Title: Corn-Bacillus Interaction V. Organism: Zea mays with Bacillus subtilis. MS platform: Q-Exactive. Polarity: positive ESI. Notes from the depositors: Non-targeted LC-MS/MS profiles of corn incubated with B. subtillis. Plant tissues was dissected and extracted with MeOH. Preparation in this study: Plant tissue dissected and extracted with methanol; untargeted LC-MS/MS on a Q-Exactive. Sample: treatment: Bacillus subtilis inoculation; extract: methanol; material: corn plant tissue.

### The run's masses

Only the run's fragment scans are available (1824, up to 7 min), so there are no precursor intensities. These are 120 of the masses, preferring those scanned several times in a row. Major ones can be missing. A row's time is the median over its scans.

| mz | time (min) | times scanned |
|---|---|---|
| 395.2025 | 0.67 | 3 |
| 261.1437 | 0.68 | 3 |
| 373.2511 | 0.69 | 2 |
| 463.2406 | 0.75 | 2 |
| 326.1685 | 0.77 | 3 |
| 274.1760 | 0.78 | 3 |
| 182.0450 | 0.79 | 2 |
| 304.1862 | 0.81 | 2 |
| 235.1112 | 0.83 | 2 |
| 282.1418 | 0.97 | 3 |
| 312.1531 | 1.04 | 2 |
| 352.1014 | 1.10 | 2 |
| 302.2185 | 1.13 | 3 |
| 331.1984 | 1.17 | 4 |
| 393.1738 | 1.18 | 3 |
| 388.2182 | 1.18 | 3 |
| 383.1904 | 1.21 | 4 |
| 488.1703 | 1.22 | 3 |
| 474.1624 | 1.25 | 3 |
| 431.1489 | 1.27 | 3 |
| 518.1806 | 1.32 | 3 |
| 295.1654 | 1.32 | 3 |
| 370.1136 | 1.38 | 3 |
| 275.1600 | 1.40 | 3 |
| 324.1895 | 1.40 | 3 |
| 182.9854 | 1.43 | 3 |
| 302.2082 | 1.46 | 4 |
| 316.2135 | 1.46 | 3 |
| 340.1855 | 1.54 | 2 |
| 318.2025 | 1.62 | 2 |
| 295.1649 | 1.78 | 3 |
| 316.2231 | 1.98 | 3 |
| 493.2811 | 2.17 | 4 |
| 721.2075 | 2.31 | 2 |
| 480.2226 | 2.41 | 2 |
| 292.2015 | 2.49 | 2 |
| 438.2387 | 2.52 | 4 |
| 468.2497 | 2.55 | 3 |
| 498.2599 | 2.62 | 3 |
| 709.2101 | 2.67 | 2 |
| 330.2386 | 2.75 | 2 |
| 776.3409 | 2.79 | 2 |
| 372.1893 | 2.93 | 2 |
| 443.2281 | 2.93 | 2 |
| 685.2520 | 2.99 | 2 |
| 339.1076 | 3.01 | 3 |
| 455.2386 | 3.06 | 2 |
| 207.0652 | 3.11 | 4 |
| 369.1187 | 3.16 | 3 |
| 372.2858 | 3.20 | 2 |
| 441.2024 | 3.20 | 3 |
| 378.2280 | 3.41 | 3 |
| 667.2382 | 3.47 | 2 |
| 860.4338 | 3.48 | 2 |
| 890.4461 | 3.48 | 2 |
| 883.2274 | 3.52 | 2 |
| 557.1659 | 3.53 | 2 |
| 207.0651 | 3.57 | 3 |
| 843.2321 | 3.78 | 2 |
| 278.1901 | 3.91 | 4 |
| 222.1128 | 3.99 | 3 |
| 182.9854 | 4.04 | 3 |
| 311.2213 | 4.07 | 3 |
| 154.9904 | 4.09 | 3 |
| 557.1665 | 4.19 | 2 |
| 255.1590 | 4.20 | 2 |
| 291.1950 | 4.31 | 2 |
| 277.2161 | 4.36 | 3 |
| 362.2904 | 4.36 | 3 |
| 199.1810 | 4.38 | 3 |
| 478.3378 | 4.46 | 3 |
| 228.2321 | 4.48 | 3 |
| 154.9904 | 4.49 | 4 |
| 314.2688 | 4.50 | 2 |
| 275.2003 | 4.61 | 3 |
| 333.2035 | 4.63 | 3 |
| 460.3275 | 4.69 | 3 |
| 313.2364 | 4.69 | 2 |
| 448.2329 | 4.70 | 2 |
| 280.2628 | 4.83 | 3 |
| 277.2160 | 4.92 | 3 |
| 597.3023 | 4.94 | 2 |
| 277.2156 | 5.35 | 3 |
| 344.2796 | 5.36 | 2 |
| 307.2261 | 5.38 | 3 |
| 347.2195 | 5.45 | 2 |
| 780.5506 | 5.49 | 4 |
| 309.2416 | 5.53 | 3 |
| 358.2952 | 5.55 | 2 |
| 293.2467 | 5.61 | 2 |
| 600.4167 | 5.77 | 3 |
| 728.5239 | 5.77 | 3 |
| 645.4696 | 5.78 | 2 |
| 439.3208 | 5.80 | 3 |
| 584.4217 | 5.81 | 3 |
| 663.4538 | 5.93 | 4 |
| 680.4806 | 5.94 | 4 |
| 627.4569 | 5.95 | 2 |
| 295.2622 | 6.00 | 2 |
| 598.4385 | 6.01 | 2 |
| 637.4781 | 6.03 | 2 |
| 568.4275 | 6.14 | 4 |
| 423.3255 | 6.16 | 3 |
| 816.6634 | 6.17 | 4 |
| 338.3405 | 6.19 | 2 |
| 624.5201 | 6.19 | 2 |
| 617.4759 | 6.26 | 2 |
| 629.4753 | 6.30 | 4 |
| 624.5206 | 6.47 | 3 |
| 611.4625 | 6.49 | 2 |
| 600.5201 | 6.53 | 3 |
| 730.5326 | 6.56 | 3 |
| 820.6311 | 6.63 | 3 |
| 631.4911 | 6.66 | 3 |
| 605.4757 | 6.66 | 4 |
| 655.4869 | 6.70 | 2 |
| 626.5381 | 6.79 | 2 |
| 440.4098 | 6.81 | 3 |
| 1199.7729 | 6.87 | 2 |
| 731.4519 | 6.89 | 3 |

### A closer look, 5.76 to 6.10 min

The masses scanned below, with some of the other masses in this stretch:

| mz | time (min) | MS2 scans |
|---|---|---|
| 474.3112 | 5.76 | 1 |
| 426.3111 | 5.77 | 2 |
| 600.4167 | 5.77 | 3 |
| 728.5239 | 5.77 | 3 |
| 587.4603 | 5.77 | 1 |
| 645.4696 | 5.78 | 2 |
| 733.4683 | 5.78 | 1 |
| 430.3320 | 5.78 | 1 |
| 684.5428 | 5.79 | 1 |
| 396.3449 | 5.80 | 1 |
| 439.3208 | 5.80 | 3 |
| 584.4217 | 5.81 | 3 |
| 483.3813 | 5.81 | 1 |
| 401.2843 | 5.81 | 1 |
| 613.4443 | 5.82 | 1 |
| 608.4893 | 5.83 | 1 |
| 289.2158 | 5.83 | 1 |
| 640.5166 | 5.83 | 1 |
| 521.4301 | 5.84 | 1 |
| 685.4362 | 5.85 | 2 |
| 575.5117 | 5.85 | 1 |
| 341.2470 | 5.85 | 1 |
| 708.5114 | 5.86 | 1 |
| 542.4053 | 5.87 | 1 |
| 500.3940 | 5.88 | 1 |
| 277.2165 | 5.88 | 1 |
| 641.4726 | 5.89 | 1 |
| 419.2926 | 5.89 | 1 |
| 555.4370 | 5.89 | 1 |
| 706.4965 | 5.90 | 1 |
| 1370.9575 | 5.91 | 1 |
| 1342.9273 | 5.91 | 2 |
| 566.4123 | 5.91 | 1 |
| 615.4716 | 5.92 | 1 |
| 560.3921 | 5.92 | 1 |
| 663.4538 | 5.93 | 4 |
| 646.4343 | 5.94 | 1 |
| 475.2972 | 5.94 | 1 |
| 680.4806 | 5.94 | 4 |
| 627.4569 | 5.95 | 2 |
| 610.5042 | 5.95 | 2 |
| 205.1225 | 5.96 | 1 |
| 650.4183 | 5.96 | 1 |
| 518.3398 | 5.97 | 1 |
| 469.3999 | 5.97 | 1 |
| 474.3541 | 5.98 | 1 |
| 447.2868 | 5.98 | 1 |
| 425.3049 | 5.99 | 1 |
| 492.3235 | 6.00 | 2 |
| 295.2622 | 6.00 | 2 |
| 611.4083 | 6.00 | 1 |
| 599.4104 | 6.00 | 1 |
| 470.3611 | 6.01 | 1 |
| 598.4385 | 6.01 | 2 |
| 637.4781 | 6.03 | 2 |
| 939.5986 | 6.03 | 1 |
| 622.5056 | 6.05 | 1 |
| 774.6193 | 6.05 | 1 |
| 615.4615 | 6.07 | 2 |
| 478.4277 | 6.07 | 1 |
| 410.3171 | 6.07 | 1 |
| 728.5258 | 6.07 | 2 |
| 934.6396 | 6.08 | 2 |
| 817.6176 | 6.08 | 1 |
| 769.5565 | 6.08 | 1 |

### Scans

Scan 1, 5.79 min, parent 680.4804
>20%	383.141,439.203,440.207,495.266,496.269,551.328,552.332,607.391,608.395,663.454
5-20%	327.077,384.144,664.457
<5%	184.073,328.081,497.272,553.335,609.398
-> Likely Tris(2,4-di-tert-butylphenyl)phosphate, CC(C)(C)c1ccc(OP(=O)(Oc2ccc(C(C)(C)C)cc2C(C)(C)C)Oc2ccc(C(C)(C)C)cc2C(C)(C)C)c(C(C)(C)C)c1 (C42H63O4P, [M+NH4]+). Estimated probability 0.85. Class: Organic phosphoric acids and derivatives.
Peak assignments: 327.077 C18H16O4P+; 383.141 C22H24O4P+; 439.203 C26H32O4P+; 495.266 C30H40O4P+; 551.328 C34H48O4P+; 607.391 C38H56O4P+; 663.454 C42H64O4P+; 664.457 C42H65O4P+•
Candidates for C42H63O4P [M+NH4]+, with the chance of each: Tris(2,4-di-tert-butylphenyl)phosphate, CC(C)(C)c1ccc(OP(=O)(Oc2ccc(C(C)(C)C)cc2C(C)(C)C)Oc2ccc(C(C)(C)C)cc2C(C)(C)C)c(C(C)(C)C)c1, p=0.85; other, p=0.15

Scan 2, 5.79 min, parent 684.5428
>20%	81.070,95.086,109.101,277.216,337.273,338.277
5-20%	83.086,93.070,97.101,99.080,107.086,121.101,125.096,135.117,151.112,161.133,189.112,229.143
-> Low-mass fragments fit 161.133 C12H17+, 135.117 C10H15+, 121.101 C9H13+, 109.101 C8H13+, 107.086 C8H11+, 97.101 C7H13+, 95.086 C7H11+, 93.070 C7H9+, 83.086 C6H11+, 81.070 C6H9+. Candidate ion formulas, none certain: C39H74NO8+ 0.28.

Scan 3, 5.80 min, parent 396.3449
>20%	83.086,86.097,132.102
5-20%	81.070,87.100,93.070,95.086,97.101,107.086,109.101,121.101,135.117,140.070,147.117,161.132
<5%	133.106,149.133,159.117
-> Likely the lipid FA 18:1 amide of leucine (C24H45NO3, [M+H]+). Estimated probability 0.77.
Peak assignments: 81.070 C6H9+; 83.086 C6H11+; 86.097 C5H12N+; 93.070 C7H9+; 95.086 C7H11+; 97.101 C7H13+; 107.086 C8H11+; 109.101 C8H13+; 121.101 C9H13+; 132.102 C6H14NO2+; 135.117 C10H15+; 140.070 C7H10NO2+; 147.117 C11H15+; 149.133 C11H17+; 159.117 C12H15+; 161.132 C12H17+

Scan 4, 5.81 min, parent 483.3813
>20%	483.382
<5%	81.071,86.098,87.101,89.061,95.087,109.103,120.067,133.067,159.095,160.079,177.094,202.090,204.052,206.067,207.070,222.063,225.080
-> Low-mass fragments fit 81.071 C6H9+.

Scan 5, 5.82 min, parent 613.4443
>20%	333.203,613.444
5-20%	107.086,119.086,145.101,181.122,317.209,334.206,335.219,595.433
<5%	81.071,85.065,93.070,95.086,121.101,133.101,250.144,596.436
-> Losses from the precursor: H2O to 595.433. Low-mass fragments fit 145.101 C11H13+, 133.101 C10H13+, 121.101 C9H13+, 119.086 C9H11+, 107.086 C8H11+, 95.086 C7H11+, 93.070 C7H9+, 81.071 C6H9+. Candidate ion formulas, none certain: C33H61N2O8+ 0.26.

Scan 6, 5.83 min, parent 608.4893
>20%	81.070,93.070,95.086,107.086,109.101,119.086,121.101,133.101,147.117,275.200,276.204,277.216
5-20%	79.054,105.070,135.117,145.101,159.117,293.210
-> Best ion formula, uncertain: C36H66NO6+.
Peak assignments: 79.054 C6H7+; 81.070 C6H9+; 93.070 C7H9+; 95.086 C7H11+; 105.070 C8H9+; 107.086 C8H11+; 109.101 C8H13+; 119.086 C9H11+; 121.101 C9H13+; 133.101 C10H13+; 135.117 C10H15+; 145.101 C11H13+; 147.117 C11H15+; 159.117 C12H15+; 275.200 C18H27O2+; 277.216 C18H29O2+; 293.210 C18H29O3+

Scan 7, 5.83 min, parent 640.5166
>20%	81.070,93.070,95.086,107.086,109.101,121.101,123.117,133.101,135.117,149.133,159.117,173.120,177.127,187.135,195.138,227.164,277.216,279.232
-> Low-mass fragments fit 159.117 C12H15+, 149.133 C11H17+, 135.117 C10H15+, 133.101 C10H13+, 123.117 C9H15+, 121.101 C9H13+, 109.101 C8H13+, 107.086 C8H11+, 95.086 C7H11+, 93.070 C7H9+, 81.070 C6H9+. Candidate ion formulas, none certain: C37H70NO7+ 0.32.

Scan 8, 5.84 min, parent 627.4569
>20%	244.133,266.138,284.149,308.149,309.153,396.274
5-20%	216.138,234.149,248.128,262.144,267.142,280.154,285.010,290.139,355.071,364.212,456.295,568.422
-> C34H63N2O8+; most likely C34H59NO8 as [M+NH4]+. No structure assigned. A better scan would help confirm this. Estimated probability 0.72.
Peak assignments: 216.138 C14H18NO+; 234.149 C14H20NO2+; 244.133 C15H18NO2+; 248.128 C14H18NO3+; 262.144 C15H20NO3+; 266.138 C14H20NO4+; 280.154 C15H22NO4+; 284.149 C14H22NO5+; 290.139 C16H20NO4+; 308.149 C16H22NO5+; 396.274 C22H38NO5+; 456.295 C24H42NO7+; 568.422 C32H58NO7+

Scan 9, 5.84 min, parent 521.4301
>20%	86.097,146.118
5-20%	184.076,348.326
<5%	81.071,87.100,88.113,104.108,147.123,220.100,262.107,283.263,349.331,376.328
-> Candidate ion formulas, none certain: C31H57N2O4+ 0.71. Assuming C31H57N2O4+: peaks explained: 348.326 C23H42NO+, 283.263 C18H35O2+, 184.076 C12H10NO+, 146.118 C7H16NO2+, 86.097 C5H12N+.

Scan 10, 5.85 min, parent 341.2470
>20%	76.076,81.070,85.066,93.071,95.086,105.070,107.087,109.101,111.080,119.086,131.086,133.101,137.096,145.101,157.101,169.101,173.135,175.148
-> The ion is C23H33O2+. Estimated probability 0.99.
Peak assignments: 81.070 C6H9+; 85.066 C5H9O+; 93.071 C7H9+; 95.086 C7H11+; 105.070 C8H9+; 107.087 C8H11+; 109.101 C8H13+; 111.080 C7H11O+; 119.086 C9H11+; 131.086 C10H11+; 133.101 C10H13+; 137.096 C9H13O+; 145.101 C11H13+; 157.101 C12H13+; 169.101 C13H13+; 175.148 C13H19+
Candidates for C23H32O2 [M+H]+, with the chance of each: C#CC1(C(C)=O)CCC2C3CCC4CC(=O)CCC4(C)C3CCC21C, p=0.05; Medrogestone, CC(=O)C1(C)CCC2C3C=C(C)C4=CC(=O)CCC4(C)C3CCC21C, p=0.05; Dimethisterone, CC#CC1(O)CCC2C3CC(C)C4=CC(=O)CCC4(C)C3CCC21C, p=0.04; C=C1CC2C3CCC(C(C)=O)C3(C)CCC2C2(C)C1=CC(=O)CC2C, p=0.03; other, p=0.83

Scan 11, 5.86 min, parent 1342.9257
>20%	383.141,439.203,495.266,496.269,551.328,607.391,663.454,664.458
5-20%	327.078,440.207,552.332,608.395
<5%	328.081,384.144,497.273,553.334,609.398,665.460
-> Elutes with scan 1, and together they fit one molecule, C42H63O4P, as [M+NH4]+ there and [2M+NH4]+ here. So this ion is probably C84H130NO8P2+.

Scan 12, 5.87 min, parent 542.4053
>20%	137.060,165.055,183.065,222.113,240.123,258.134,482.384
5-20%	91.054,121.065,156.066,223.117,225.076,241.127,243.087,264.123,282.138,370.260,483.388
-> Best ion formula, uncertain: C30H56NO7+. The call may need more than this one scan. Estimated probability 0.60.
Peak assignments: 91.054 C7H7+; 121.065 C8H9O+; 137.060 C8H9O2+; 156.066 C7H10NO3+; 165.055 C9H9O3+; 183.065 C9H11O4+; 222.113 C12H16NO3+; 225.076 C11H13O5+; 240.123 C12H18NO4+; 243.087 C11H15O6+; 258.134 C12H20NO5+; 264.123 C14H18NO4+; 370.260 C20H36NO5+; 482.384 C28H52NO5+

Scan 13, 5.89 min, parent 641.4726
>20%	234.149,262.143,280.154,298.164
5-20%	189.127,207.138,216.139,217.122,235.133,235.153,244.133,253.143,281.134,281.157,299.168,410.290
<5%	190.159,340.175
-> Best ion formula, uncertain: C35H65N2O8+. Estimated probability 0.67.
Peak assignments: 189.127 C13H17O+; 190.159 C13H20N+; 207.138 C13H19O2+; 216.139 C14H18NO+; 217.122 C14H17O2+; 234.149 C14H20NO2+; 235.133 C14H19O3+; 244.133 C15H18NO2+; 253.143 C14H21O4+; 262.143 C15H20NO3+; 280.154 C15H22NO4+; 298.164 C15H24NO5+; 340.175 C17H26NO6+; 410.290 C23H40NO5+

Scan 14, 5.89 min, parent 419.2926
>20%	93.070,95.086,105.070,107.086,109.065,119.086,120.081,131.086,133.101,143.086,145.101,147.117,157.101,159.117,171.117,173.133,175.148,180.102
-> Low-mass fragments fit 173.133 C13H17+, 171.117 C13H15+, 159.117 C12H15+, 157.101 C12H13+, 147.117 C11H15+, 145.101 C11H13+, 143.086 C11H11+, 133.101 C10H13+, 131.086 C10H11+, 120.081 C8H10N+, 119.086 C9H11+, 107.086 C8H11+, 105.070 C8H9+, 95.086 C7H11+, 93.070 C7H9+. Candidate ion formulas, none certain: C24H39N2O4+ 0.09.

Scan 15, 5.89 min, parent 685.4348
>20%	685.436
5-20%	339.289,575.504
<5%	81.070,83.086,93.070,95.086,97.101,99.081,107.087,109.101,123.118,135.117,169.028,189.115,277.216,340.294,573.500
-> The ion is C42H63NaO4P+. Another ion of the same compound would help confirm this.

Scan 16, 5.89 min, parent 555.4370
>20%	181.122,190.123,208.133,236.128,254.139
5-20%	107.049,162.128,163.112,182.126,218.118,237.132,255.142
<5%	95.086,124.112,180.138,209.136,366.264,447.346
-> Best ion formula, uncertain: C31H59N2O6+. Estimated probability 0.57.
Peak assignments: 107.049 C7H7O+; 162.128 C11H16N+; 163.112 C11H15O+; 181.122 C11H17O2+; 190.123 C12H16NO+; 208.133 C12H18NO2+; 218.118 C13H16NO2+; 236.128 C13H18NO3+; 254.139 C13H20NO4+

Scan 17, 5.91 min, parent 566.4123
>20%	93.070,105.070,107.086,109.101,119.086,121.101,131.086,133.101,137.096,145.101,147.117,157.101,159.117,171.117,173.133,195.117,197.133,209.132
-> Low-mass fragments fit 173.133 C13H17+, 171.117 C13H15+, 159.117 C12H15+, 157.101 C12H13+, 147.117 C11H15+, 145.101 C11H13+, 133.101 C10H13+, 131.086 C10H11+, 121.101 C9H13+, 119.086 C9H11+, 109.101 C8H13+, 107.086 C8H11+, 105.070 C8H9+, 93.070 C7H9+.

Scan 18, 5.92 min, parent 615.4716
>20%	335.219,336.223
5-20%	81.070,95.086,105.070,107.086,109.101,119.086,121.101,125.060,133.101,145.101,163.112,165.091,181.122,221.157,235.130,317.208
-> Low-mass fragments fit 145.101 C11H13+, 133.101 C10H13+, 121.101 C9H13+, 119.086 C9H11+, 109.101 C8H13+, 107.086 C8H11+, 105.070 C8H9+, 95.086 C7H11+, 81.070 C6H9+.

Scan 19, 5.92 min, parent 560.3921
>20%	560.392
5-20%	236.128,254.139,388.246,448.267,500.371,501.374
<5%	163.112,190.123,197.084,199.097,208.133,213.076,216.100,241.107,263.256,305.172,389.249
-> C31H55NNaO6+; most likely C31H55NO6 as [M+Na]+. No structure assigned. A better scan would help confirm this. Estimated probability 0.79.
Peak assignments: 163.112 C11H15O+; 190.123 C12H16NO+; 197.084 C13H11NO+•; 199.097 C10H15O4+; 208.133 C12H18NO2+; 213.076 C10H13O5+; 216.100 C11H15NNaO2+; 236.128 C13H18NO3+; 241.107 C12H17O5+; 254.139 C13H20NO4+; 305.172 C16H26NaO4+; 388.246 C21H35NNaO4+; 448.267 C23H39NNaO6+; 500.371 C29H51NNaO4+; 560.392 C31H55NNaO6+ (precursor)

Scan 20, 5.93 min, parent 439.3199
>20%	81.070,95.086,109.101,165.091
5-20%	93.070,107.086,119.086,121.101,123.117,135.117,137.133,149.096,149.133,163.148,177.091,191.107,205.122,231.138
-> The ion is C29H43O3+. Estimated probability 1.00. Class: Prenol lipids.
Peak assignments: 81.070 C6H9+; 93.070 C7H9+; 95.086 C7H11+; 107.086 C8H11+; 109.101 C8H13+; 119.086 C9H11+; 121.101 C9H13+; 123.117 C9H15+; 135.117 C10H15+; 137.133 C10H17+; 149.096 C10H13O+; 149.133 C11H17+; 163.148 C12H19+; 165.091 C10H13O2+; 177.091 C11H13O2+; 191.107 C12H15O2+; 205.122 C13H17O2+; 231.138 C15H19O2+
Candidates, with the chance of each: CC(=CCCC(C)=CCCC1(C)CCc2c(C)c(O)c(C)c(C)c2O1)CCC=C(CO)CO as [M+H-H2O]+, p=0.15; CC(=CCCC(C)=CCCC1(C)CCc2c(C)c(O)c(C)c(C)c2O1)CCC=C1COC1 as [M+H]+, p=0.04; CC(=CCCC(C)=CCCC(C)(O)CCc1c(C)c(O)c(C)c(C)c1O)CCC=C1COC1 as [M+H-H2O]+, p=0.04; other, p=0.77

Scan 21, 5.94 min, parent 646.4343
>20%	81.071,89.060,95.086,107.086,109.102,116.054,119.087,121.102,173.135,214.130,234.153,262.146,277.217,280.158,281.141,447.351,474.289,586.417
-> Low-mass fragments fit 121.102 C9H13+, 109.102 C8H13+, 107.086 C8H11+, 95.086 C7H11+, 89.060 C4H9O2+, 81.071 C6H9+.

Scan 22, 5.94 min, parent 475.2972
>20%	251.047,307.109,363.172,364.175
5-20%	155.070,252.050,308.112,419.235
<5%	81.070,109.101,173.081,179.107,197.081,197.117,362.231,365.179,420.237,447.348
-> C28H44O4P+; most likely C28H43O4P as [M+H]+. No structure assigned. Estimated probability 0.89. Class: Organic phosphoric acids and derivatives.
Peak assignments: 251.047 C12H12O4P+; 307.109 C16H20O4P+; 363.172 C20H28O4P+; 419.235 C24H36O4P+

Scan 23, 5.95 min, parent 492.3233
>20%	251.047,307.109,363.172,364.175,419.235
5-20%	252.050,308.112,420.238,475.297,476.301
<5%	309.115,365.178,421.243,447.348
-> Elutes with scan 22, and together they fit one molecule, C28H43O4P, as [M+H]+ there and [M+NH4]+ here. Tentatively bis(2,4-ditert-butylphenyl) hydrogen phosphate, CC(C)(C)c1ccc(OP(=O)(O)Oc2ccc(C(C)(C)C)cc2C(C)(C)C)c(C(C)(C)C)c1 (C28H43O4P, [M+NH4]+). Estimated probability 0.64. Class: Organic phosphoric acids and derivatives.
Peak assignments: 251.047 C12H12O4P+; 307.109 C16H20O4P+; 363.172 C20H28O4P+; 419.235 C24H36O4P+; 475.297 C28H44O4P+
Candidates for C28H43O4P [M+NH4]+, with the chance of each: bis(2,4-ditert-butylphenyl) hydrogen phosphate, CC(C)(C)c1ccc(OP(=O)(O)Oc2ccc(C(C)(C)C)cc2C(C)(C)C)c(C(C)(C)C)c1, p=0.64; bis(2,6-ditert-butylphenyl) hydrogen phosphate, CC(C)(C)c1cccc(C(C)(C)C)c1OP(=O)(O)Oc1c(C(C)(C)C)cccc1C(C)(C)C, p=0.04; bis(3,5-ditert-butylphenyl) hydrogen phosphate, CC(C)(C)c1cc(OP(=O)(O)Oc2cc(C(C)(C)C)cc(C(C)(C)C)c2)cc(C(C)(C)C)c1, p=0.03; other, p=0.29

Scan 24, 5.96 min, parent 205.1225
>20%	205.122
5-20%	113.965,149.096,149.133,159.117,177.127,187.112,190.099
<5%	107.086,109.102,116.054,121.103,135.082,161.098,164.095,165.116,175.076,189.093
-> The ion is C13H17O2+. Estimated probability 1.00.
Peak assignments: 107.086 C8H11+; 109.102 C8H13+; 149.096 C10H13O+; 149.133 C11H17+; 159.117 C12H15+; 175.076 C11H11O2+; 177.127 C12H17O+; 187.112 C13H15O+; 190.099 C12H14O2+•; 205.122 C13H17O2+ (precursor)

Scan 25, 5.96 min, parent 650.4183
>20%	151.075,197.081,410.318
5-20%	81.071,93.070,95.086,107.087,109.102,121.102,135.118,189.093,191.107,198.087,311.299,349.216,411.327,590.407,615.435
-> Best ion formula, uncertain: C34H61NNaO9+. Another ion of the same compound would help confirm this. Estimated probability 0.62.
Peak assignments: 81.071 C6H9+; 93.070 C7H9+; 95.086 C7H11+; 107.087 C8H11+; 109.102 C8H13+; 121.102 C9H13+; 135.118 C10H15+; 151.075 C9H11O2+; 191.107 C12H15O2+; 197.081 C10H13O4+; 349.216 C24H29O2+; 410.318 C26H43NaO2+•; 590.407 C34H56NO7+

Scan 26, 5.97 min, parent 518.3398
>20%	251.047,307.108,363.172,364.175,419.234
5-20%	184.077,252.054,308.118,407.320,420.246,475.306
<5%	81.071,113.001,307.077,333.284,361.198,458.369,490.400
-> Best ion formula, uncertain: C30H49NO4P+. Estimated probability 0.70.
Peak assignments: 81.071 C6H9+; 113.001 CH6O4P+; 184.077 C12H10NO+; 251.047 C12H12O4P+; 252.054 C12H13O4P+•; 307.108 C16H20O4P+; 308.118 C16H21O4P+•; 363.172 C20H28O4P+; 419.234 C24H36O4P+
Candidates for C30H45O4P [M+NH4]+, with the chance of each: C=COP(=O)(Oc1ccc(C(C)(C)C)cc1C(C)(C)C)Oc1ccc(C(C)(C)C)cc1C(C)(C)C (in silico), p=0.18; other, p=0.82

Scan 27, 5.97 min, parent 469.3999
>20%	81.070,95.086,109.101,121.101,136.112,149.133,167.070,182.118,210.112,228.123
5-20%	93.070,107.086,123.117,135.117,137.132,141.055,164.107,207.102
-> Candidate ion formulas, none certain: C27H53N2O4+ 0.56. The first would be C27H52N2O4 as [M+H]+. Assuming C27H53N2O4+: peaks explained: 228.123 C11H18NO4+, 210.112 C11H16NO3+, 207.102 C12H15O3+, 182.118 C10H16NO2+, 167.070 C9H11O3+, 164.107 C10H14NO+, 149.133 C11H17+, 141.055 C7H9O3+, 137.132 C10H17+, 136.112 C9H14N+, 135.117 C10H15+, 123.117 C9H15+, 121.101 C9H13+, 109.101 C8H13+, 107.086 C8H11+, 95.086 C7H11+, 93.070 C7H9+, 81.070 C6H9+.

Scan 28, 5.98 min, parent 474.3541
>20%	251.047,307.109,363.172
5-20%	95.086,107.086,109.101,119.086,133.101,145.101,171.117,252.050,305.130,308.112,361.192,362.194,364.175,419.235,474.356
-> Low-mass fragments fit 171.117 C13H15+, 145.101 C11H13+, 133.101 C10H13+, 119.086 C9H11+, 109.101 C8H13+, 107.086 C8H11+, 95.086 C7H11+.

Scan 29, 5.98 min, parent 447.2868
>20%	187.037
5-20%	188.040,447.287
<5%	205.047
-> C28H40NaO3+; most likely C28H40O3 as [M+Na]+. No structure assigned. Estimated probability 0.91.
Peak assignments: 187.037 C9H8NaO3+; 447.287 C28H40NaO3+ (precursor)

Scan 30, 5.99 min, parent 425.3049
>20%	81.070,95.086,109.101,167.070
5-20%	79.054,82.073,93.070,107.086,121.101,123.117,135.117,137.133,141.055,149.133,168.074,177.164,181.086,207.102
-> Appears at about the same time as scan 29, and together they fit one molecule, C28H40O3, as [M+Na]+ there and [M+H]+ here. That would make the ion C28H41O3+.
Peak assignments: 79.054 C6H7+; 81.070 C6H9+; 93.070 C7H9+; 95.086 C7H11+; 107.086 C8H11+; 109.101 C8H13+; 121.101 C9H13+; 123.117 C9H15+; 135.117 C10H15+; 137.133 C10H17+; 141.055 C7H9O3+; 149.133 C11H17+; 167.070 C9H11O3+; 177.164 C13H21+; 181.086 C10H13O3+; 207.102 C12H15O3+
Candidates for C28H40O3 [M+H]+, with the chance of each: COC1=CC(=O)C(C)=C(CC=C(C)CCC=C(C)CCC=C(C)CCC=C(C)C)C1=O, p=0.26; other, p=0.74

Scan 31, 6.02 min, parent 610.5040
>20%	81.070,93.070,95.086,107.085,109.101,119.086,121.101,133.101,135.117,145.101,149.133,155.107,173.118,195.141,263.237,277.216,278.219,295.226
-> C36H68NO6+; most likely C36H64O6 as [M+NH4]+. No structure assigned. Estimated probability 0.96. Class: Fatty Acyls.
Peak assignments: 81.070 C6H9+; 93.070 C7H9+; 95.086 C7H11+; 107.085 C8H11+; 109.101 C8H13+; 119.086 C9H11+; 121.101 C9H13+; 133.101 C10H13+; 135.117 C10H15+; 145.101 C11H13+; 149.133 C11H17+; 155.107 C9H15O2+; 173.118 C9H17O3+; 263.237 C18H31O+; 277.216 C18H29O2+; 295.226 C18H31O3+

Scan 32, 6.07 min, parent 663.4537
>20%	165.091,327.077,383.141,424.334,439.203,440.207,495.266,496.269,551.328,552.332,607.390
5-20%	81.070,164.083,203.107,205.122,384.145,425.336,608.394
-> This mass peaks at the same time as that of scan 1, and together they fit one molecule, C42H63O4P, as [M+NH4]+ there and [M+H]+ here. [M+H]+ of C42H63O4P. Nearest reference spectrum Tris(2,4-di-tert-butylphenyl)phosphate, CC(C)(C)c1ccc(OP(=O)(Oc2ccc(C(C)(C)C)cc2C(C)(C)C)Oc2ccc(C(C)(C)C)cc2C(C)(C)C)c(C(C)(C)C)c1; the fit is partial, so an isomer is as likely. (Organic acids and derivatives / Organic phosphoric acids and derivatives).
Peak assignments: 327.077 C18H16O4P+; 383.141 C22H24O4P+; 439.203 C26H32O4P+; 495.266 C30H40O4P+; 551.328 C34H48O4P+; 607.390 C38H56O4P+

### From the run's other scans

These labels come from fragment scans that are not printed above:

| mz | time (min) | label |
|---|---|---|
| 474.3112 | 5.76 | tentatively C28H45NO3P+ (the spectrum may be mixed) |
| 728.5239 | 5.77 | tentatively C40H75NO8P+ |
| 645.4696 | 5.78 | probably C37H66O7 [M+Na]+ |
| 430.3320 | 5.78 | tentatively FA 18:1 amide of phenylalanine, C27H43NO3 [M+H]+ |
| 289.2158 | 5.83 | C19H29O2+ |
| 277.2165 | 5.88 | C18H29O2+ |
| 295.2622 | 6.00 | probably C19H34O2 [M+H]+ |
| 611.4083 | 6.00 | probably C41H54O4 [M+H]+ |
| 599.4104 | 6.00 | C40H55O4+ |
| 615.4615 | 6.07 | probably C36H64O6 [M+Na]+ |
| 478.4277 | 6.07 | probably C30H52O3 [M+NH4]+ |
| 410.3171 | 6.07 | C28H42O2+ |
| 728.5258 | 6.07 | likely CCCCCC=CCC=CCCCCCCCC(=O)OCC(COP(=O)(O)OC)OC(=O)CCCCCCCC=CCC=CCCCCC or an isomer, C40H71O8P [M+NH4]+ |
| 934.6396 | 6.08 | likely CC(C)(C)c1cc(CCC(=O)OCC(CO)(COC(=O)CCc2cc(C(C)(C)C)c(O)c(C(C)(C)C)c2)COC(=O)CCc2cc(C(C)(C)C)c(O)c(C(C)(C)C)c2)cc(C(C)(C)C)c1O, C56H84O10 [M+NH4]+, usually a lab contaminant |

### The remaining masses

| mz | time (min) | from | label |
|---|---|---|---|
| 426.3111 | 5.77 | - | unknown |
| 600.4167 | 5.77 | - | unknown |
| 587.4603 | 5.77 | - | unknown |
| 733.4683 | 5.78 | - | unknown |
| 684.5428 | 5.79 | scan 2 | unknown |
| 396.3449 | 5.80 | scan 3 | likely FA 18:1 amide of leucine, C24H45NO3 [M+H]+ |
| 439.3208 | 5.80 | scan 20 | C29H43O3+ |
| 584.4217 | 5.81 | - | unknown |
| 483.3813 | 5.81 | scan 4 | unknown |
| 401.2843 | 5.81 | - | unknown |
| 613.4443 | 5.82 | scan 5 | unknown |
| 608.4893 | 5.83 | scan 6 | tentatively C36H66NO6+ |
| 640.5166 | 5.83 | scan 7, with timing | probably [M+NH4]+ of the molecule that gives 645.4696 (C37H66O7) |
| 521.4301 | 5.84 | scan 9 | unknown |
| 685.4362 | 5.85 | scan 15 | probably C42H63NaO4P+ |
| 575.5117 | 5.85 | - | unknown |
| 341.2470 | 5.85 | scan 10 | C23H33O2+ |
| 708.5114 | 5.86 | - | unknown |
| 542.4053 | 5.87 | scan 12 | tentatively C30H56NO7+ |
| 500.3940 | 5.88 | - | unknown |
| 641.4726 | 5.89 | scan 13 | tentatively C35H65N2O8+ |
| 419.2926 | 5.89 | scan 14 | unknown |
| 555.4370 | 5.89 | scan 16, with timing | probably [M+NH4]+ of the molecule that gives 560.3921 (C31H55NO6) |
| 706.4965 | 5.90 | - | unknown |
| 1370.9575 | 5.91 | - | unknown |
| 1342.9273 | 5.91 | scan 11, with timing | probably [2M+NH4]+ of the molecule that gives 680.4806 (likely Tris(2,4-di-tert-butylphenyl)phosphate), usually a lab contaminant |
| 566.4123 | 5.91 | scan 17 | unknown |
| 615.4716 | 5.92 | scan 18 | unknown |
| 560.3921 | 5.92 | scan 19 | probably C31H55NO6 [M+Na]+ |
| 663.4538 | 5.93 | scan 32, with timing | probably [M+H]+ of the molecule that gives 680.4806 (likely Tris(2,4-di-tert-butylphenyl)phosphate), usually a lab contaminant |
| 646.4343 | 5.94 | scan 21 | unknown |
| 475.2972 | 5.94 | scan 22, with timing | probably [M+H]+ of the molecule that gives 492.3235 (C28H43O4P), usually a lab contaminant |
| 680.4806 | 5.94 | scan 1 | likely Tris(2,4-di-tert-butylphenyl)phosphate, C42H63O4P [M+NH4]+, usually a lab contaminant |
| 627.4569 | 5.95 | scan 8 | probably C34H59NO8 [M+NH4]+ |
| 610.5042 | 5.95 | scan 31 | probably C36H64O6 [M+NH4]+ |
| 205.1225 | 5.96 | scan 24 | C13H17O2+ |
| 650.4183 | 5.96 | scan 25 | tentatively C34H61NNaO9+ |
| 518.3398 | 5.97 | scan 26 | tentatively C30H49NO4P+ |
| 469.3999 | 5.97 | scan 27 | unknown |
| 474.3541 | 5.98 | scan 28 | unknown |
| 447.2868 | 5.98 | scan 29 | probably C28H40O3 [M+Na]+ |
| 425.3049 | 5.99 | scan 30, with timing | probably [M+H]+ of the molecule that gives 447.2868 (C28H40O3) |
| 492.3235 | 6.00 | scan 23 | tentatively bis(2,4-ditert-butylphenyl) hydrogen phosphate, C28H43O4P [M+NH4]+, usually a lab contaminant |
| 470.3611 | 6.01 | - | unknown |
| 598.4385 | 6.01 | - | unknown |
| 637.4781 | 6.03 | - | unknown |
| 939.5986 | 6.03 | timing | probably [M+Na]+ of the molecule that gives 934.6396 (C56H84O10), usually a lab contaminant |
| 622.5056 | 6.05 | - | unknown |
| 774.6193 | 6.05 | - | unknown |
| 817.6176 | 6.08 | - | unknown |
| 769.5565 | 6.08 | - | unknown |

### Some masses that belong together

- At 5.78 min, 2 masses probably come from one molecule, C37H66O7: 645.4696 [M+Na]+ and 640.5166 [M+NH4]+.
- At 5.92 min, 2 masses probably come from one molecule, C31H55NO6: 560.3921 [M+Na]+ and 555.4370 [M+NH4]+.
- At 5.94 min, 3 masses probably come from one molecule, likely Tris(2,4-di-tert-butylphenyl)phosphate (C42H63O4P), usually a lab contaminant: 680.4806 [M+NH4]+, 663.4538 [M+H]+ and 1342.9273 [2M+NH4]+.
- At 5.98 min, 2 masses probably come from one molecule, C28H40O3: 447.2868 [M+Na]+ and 425.3049 [M+H]+.
- At 6.00 min, 2 masses probably come from one molecule, tentatively bis(2,4-ditert-butylphenyl) hydrogen phosphate (C28H43O4P), usually a lab contaminant: 492.3235 [M+NH4]+ and 475.2972 [M+H]+.
- At 6.08 min, 2 masses probably come from one molecule, likely CC(C)(C)c1cc(CCC(=O)OCC(CO)(COC(=O)CCc2cc(C(C)(C)C)c(O)c(C(C)(C)C)c2)COC(=O)CCc2cc(C(C)(C)C)c(O)c(C(C)(C)C)c2)cc(C(C)(C)C)c1O (C56H84O10), usually a lab contaminant: 934.6396 [M+NH4]+ and 939.5986 [M+Na]+.